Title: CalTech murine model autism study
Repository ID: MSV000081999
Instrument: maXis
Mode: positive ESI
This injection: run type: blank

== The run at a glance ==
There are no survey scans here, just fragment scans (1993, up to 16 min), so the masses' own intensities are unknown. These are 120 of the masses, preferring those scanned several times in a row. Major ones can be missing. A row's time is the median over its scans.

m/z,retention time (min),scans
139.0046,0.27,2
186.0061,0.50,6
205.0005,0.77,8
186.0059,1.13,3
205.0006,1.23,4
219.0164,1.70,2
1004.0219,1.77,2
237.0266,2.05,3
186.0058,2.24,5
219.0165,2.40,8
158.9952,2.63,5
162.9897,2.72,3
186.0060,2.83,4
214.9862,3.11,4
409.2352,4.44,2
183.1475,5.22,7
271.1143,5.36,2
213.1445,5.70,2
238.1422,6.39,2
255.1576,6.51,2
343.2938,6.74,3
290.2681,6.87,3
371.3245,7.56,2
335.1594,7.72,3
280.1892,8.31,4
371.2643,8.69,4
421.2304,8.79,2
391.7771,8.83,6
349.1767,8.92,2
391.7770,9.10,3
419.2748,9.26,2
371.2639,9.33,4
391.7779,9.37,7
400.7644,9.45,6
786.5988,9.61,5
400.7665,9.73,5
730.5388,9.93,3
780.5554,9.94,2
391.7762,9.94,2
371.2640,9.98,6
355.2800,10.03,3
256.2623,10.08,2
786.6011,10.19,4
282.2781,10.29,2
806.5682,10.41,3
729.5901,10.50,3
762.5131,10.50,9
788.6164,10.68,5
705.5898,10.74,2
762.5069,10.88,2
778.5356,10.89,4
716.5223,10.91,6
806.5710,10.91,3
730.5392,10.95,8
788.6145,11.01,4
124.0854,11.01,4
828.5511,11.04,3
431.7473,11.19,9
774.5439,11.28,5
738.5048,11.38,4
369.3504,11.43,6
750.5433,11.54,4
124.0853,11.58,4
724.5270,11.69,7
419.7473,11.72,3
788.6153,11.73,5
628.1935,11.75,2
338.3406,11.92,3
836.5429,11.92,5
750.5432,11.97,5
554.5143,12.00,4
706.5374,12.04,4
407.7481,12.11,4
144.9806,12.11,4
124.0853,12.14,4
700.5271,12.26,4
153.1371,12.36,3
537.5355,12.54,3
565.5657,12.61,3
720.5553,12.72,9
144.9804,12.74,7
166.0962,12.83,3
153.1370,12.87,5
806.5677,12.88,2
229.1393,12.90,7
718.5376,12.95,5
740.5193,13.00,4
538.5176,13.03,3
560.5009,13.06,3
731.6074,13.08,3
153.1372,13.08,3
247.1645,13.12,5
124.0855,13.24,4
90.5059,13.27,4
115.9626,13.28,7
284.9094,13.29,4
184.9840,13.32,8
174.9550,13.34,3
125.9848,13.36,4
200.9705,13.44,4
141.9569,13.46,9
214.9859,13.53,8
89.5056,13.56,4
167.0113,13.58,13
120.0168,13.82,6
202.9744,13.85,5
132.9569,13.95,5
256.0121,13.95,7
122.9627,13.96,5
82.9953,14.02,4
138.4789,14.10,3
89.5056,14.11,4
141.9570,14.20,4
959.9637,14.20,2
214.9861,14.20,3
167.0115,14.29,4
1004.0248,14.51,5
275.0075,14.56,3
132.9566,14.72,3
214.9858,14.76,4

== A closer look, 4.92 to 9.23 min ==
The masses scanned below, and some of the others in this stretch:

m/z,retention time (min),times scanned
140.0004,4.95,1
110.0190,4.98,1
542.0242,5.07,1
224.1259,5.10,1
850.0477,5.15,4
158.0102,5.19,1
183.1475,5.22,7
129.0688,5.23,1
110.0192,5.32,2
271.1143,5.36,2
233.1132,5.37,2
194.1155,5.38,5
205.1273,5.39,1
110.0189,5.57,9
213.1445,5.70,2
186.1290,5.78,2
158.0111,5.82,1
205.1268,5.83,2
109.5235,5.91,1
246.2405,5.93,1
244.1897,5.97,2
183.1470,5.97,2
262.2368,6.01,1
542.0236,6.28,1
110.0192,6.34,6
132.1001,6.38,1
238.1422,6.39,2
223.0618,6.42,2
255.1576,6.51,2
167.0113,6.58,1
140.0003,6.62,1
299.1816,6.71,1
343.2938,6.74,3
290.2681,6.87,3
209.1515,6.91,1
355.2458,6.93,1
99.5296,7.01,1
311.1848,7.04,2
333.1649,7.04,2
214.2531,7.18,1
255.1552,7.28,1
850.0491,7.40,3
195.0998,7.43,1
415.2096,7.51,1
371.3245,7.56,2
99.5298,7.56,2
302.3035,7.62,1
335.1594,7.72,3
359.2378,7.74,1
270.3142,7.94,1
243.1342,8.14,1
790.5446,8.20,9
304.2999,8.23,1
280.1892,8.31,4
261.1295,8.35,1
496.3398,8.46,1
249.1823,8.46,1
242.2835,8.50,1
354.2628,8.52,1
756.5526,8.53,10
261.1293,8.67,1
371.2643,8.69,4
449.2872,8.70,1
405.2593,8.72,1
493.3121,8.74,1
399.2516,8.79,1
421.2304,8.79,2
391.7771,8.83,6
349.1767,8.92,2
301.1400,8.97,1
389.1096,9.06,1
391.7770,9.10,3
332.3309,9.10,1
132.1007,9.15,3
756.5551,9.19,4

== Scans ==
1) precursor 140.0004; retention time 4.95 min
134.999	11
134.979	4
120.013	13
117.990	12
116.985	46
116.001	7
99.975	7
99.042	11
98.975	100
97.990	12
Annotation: Likely inorganic or metal-containing ion. (p = 0.80)

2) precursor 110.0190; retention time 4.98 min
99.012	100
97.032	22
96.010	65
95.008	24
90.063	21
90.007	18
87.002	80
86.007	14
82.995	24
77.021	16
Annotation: Likely inorganic or metal-containing ion. (p = 0.81)

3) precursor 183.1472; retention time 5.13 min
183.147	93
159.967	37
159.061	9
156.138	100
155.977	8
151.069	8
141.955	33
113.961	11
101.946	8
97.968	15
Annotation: Tentative composition C10H19N2O+. (p = 0.76).
Fragment ions:
183.147 C10H19N2O+ precursor
156.138 C9H18NO+ loss of HCN

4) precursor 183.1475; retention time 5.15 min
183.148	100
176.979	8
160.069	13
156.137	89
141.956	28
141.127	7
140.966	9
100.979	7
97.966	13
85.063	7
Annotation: Ion C10H19N2O+, likely [M+H]+ of C10H18N2O; structure open. A better scan would help confirm this. (p = 0.74).
Fragment ions:
183.148 C10H19N2O+ precursor
156.137 C9H18NO+ loss of HCN
141.127 C9H17O+ loss of CH2N2

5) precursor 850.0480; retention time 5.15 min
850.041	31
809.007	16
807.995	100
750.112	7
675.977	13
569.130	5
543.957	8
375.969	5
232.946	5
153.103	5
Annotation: Mass differences fit C3H6 to 807.995.

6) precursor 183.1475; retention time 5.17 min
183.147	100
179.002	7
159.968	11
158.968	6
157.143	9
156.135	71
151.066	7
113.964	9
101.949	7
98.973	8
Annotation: Composition C10H19N2O+; not identified further. A better scan would help confirm this.

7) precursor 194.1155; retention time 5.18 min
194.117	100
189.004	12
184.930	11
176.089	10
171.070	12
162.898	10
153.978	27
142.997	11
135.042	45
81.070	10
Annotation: Mass differences fit C3H9N to 135.042.

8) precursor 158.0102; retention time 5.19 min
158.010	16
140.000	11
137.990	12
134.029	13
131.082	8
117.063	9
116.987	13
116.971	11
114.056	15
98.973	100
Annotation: Tentative composition C2H8NO5S+. Another ion of the same compound would help confirm this. Much of the strong signal is not assigned to this ion.

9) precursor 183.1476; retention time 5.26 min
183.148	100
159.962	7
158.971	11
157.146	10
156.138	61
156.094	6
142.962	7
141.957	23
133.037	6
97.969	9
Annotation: Ion C10H19N2O+, likely [M+H]+ of C10H18N2O; structure open. A better scan would help confirm this. (p = 0.90).
Fragment ions:
183.148 C10H19N2O+ precursor
156.138 C9H18NO+ loss of HCN

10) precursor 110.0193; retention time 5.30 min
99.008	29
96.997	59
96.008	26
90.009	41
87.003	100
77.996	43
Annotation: Likely inorganic or metal-containing ion. A better scan would help confirm this. (p = 0.78)

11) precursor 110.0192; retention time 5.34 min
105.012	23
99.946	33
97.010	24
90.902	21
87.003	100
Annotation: Likely inorganic or metal-containing ion. A better scan would help confirm this. (p = 0.77)

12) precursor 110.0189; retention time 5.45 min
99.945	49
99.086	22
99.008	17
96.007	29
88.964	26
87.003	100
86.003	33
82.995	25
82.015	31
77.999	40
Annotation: Likely inorganic or metal-containing ion. A better scan would help confirm this. (p = 0.80)

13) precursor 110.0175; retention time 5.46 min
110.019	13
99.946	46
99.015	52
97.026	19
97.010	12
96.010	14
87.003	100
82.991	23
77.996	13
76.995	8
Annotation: Reads as magnesium adduct ion (MgC2H7O2Na+). (p = 0.81)

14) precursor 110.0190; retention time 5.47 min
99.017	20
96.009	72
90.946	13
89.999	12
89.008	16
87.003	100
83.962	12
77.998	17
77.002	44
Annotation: Likely inorganic or metal-containing ion. (p = 0.81)

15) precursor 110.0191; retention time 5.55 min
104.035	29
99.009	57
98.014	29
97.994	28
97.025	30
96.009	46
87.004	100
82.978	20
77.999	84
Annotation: Likely inorganic or metal-containing ion. (p = 0.81)

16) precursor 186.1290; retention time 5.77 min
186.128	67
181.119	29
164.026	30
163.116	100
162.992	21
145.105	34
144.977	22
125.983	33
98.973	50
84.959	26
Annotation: No annotation.

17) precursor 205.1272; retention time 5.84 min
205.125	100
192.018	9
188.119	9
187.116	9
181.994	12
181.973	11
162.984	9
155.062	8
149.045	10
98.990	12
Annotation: Tentative composition C10H21O2S+. A better scan would help confirm this.

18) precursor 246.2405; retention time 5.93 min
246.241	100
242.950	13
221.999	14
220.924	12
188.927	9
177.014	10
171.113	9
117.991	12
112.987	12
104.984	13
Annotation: Tentative composition C14H32NO2+. A better scan would help confirm this.

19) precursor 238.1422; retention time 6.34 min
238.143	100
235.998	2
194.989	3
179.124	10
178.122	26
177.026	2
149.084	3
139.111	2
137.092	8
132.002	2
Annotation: Ion C13H20NO3+, likely [M+H]+ of C13H19NO3; structure open. A better scan would help confirm this. (p = 0.70).
Fragment ions:
238.143 C13H20NO3+ precursor
178.122 C11H16NO+ loss of C2H4O2
139.111 C9H15O+ loss of C4H5NO2

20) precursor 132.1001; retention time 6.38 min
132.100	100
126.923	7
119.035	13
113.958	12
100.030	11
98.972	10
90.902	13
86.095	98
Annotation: Mass differences fit CH2O2 to 86.095.

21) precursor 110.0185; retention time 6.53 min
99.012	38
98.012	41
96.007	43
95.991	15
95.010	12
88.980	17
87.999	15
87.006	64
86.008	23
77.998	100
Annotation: Likely inorganic or metal-containing ion. (p = 0.81)

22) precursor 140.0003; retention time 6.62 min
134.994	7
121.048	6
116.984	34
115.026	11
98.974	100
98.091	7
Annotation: Likely inorganic or metal-containing ion. (p = 0.80)

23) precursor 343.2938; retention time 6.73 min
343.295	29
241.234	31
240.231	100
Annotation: Composition C19H39N2O3+; not identified further. A better scan would help confirm this. (p = 0.93).
Fragment ions:
343.295 C19H39N2O3+ precursor
240.231 C15H30NO+

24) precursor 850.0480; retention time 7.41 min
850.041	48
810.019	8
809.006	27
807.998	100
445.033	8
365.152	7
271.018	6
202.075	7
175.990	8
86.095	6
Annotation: Mass differences fit C3H6 to 807.998.

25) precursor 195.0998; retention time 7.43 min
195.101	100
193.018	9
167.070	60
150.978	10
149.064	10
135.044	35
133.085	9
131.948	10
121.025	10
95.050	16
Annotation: Tentative composition C11H15O3+. A better scan would help confirm this.

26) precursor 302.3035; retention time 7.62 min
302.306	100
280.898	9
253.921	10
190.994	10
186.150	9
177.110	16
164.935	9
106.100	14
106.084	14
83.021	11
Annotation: Tentative composition C18H40NO2+. A better scan would help confirm this.

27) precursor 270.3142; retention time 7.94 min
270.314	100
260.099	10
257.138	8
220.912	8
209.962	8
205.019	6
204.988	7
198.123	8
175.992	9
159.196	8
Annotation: Tentative composition C18H40N+. A better scan would help confirm this.

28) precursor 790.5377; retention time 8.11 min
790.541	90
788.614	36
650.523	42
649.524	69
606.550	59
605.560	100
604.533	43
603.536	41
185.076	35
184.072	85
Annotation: Tentative composition C45H77NO8P+.

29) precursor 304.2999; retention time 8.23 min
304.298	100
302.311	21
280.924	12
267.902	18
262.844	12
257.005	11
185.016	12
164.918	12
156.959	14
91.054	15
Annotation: Tentative composition C21H38N+. A better scan would help confirm this.

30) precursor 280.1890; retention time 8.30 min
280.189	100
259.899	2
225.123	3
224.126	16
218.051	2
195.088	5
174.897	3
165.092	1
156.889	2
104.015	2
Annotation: Tentative composition C16H26NO3+. A better scan would help confirm this. (p = 0.71).
Fragment ions:
280.189 C16H26NO3+ precursor
224.126 C12H18NO3+ loss of C4H8
Candidates for C16H25NO3 [M+H]+, with the chance of each:
0.19 Axomadol, COc1cccc(C2(O)CC(O)CCC2CN(C)C)c1
0.81 other

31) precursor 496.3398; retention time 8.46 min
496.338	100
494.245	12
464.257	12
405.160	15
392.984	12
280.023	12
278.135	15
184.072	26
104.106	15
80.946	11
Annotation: [M+H]+ of LPC 16:0, C24H50NO7P (rule-based lipid annotation).
Fragment ions:
496.338 C24H51NO7P+ precursor
184.072 C5H15NO4P+
104.106 C5H14NO+

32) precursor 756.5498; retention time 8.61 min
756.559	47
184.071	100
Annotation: PC 34:3, C42H78NO8P, [M+H]+; phosphatidylcholine by its class-specific fragments.

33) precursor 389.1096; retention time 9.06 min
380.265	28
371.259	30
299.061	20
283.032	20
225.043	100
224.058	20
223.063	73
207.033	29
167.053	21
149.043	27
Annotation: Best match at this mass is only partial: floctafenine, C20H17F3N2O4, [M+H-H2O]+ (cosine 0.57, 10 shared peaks).

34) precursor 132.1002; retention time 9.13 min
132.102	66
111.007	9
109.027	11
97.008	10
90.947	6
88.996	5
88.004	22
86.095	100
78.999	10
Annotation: Mass differences fit CH2O2 to 86.095.

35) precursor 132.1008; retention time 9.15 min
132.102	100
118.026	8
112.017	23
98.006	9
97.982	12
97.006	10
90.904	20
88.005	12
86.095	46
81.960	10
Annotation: Tentative composition C6H14NO2+. A better scan would help confirm this.

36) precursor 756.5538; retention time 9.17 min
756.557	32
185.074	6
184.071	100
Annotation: Fragments are those of a phosphatidylcholine. Mass fits PC 34:3, C42H78NO8P, as [M+H]+.
Fragment ions:
756.557 C42H79NO8P+ precursor
184.071 C5H15NO4P+

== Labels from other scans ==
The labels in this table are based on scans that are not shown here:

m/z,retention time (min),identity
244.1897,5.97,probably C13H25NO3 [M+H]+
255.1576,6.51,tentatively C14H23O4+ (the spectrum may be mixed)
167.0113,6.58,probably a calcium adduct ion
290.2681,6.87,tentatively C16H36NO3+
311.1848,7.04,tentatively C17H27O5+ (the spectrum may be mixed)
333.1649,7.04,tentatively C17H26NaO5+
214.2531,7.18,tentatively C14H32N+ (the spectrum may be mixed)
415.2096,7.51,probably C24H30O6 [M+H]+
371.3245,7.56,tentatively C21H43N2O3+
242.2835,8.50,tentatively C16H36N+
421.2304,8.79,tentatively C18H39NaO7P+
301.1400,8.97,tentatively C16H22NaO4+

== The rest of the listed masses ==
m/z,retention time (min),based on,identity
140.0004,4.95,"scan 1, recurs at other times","probably an inorganic or metal-containing ion (perhaps background, or a peak's tail)"
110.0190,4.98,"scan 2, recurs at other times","probably an inorganic or metal-containing ion (perhaps background, or a peak's tail)"
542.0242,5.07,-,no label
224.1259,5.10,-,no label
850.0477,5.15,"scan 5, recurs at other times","no label (perhaps background, or a peak's tail)"
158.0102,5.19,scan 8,tentatively C2H8NO5S+ (the spectrum may be mixed)
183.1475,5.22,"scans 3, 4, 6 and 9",probably C10H18N2O [M+H]+
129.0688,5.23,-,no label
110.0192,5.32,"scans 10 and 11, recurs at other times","probably an inorganic or metal-containing ion (perhaps background, or a peak's tail)"
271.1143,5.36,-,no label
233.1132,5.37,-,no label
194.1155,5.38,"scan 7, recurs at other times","no label (perhaps background, or a peak's tail)"
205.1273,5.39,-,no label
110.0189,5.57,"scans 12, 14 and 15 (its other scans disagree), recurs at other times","probably an inorganic or metal-containing ion (perhaps background, or a peak's tail)"
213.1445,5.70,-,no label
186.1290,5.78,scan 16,no label
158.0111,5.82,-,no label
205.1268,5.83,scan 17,tentatively C10H21O2S+
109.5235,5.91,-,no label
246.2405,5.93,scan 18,tentatively C14H32NO2+
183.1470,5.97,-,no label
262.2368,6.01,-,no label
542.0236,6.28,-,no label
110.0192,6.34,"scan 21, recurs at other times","probably an inorganic or metal-containing ion (perhaps background, or a peak's tail)"
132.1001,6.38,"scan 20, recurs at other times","no label (perhaps background, or a peak's tail)"
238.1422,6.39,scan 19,probably C13H19NO3 [M+H]+
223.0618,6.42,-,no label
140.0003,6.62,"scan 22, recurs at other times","probably an inorganic or metal-containing ion (perhaps background, or a peak's tail)"
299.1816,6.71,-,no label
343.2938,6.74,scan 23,probably C19H39N2O3+
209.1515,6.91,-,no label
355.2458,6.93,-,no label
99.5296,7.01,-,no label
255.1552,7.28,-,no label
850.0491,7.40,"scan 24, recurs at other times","no label (perhaps background, or a peak's tail)"
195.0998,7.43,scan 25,tentatively C11H15O3+
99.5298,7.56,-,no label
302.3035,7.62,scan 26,tentatively C18H40NO2+
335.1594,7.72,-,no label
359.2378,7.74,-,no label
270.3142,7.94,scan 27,tentatively C18H40N+
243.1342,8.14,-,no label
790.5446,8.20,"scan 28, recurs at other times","tentatively C45H77NO8P+ (perhaps background, or a peak's tail)"
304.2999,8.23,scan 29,tentatively C21H38N+
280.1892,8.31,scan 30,tentatively C16H26NO3+
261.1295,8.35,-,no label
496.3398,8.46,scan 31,"LPC 16:0, C24H50NO7P [M+H]+"
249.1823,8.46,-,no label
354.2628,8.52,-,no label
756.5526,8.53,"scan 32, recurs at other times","PC 34:3, C42H78NO8P [M+H]+ (perhaps background, or a peak's tail)"
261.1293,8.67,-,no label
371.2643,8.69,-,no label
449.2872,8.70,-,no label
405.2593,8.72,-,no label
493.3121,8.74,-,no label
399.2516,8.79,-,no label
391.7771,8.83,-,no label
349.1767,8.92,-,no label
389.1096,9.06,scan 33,no label
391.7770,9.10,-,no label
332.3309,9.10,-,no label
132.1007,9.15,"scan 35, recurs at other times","tentatively C6H14NO2+ (perhaps background, or a peak's tail)"
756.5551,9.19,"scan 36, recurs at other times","PC 34:3, C42H78NO8P [M+H]+ (perhaps background, or a peak's tail)"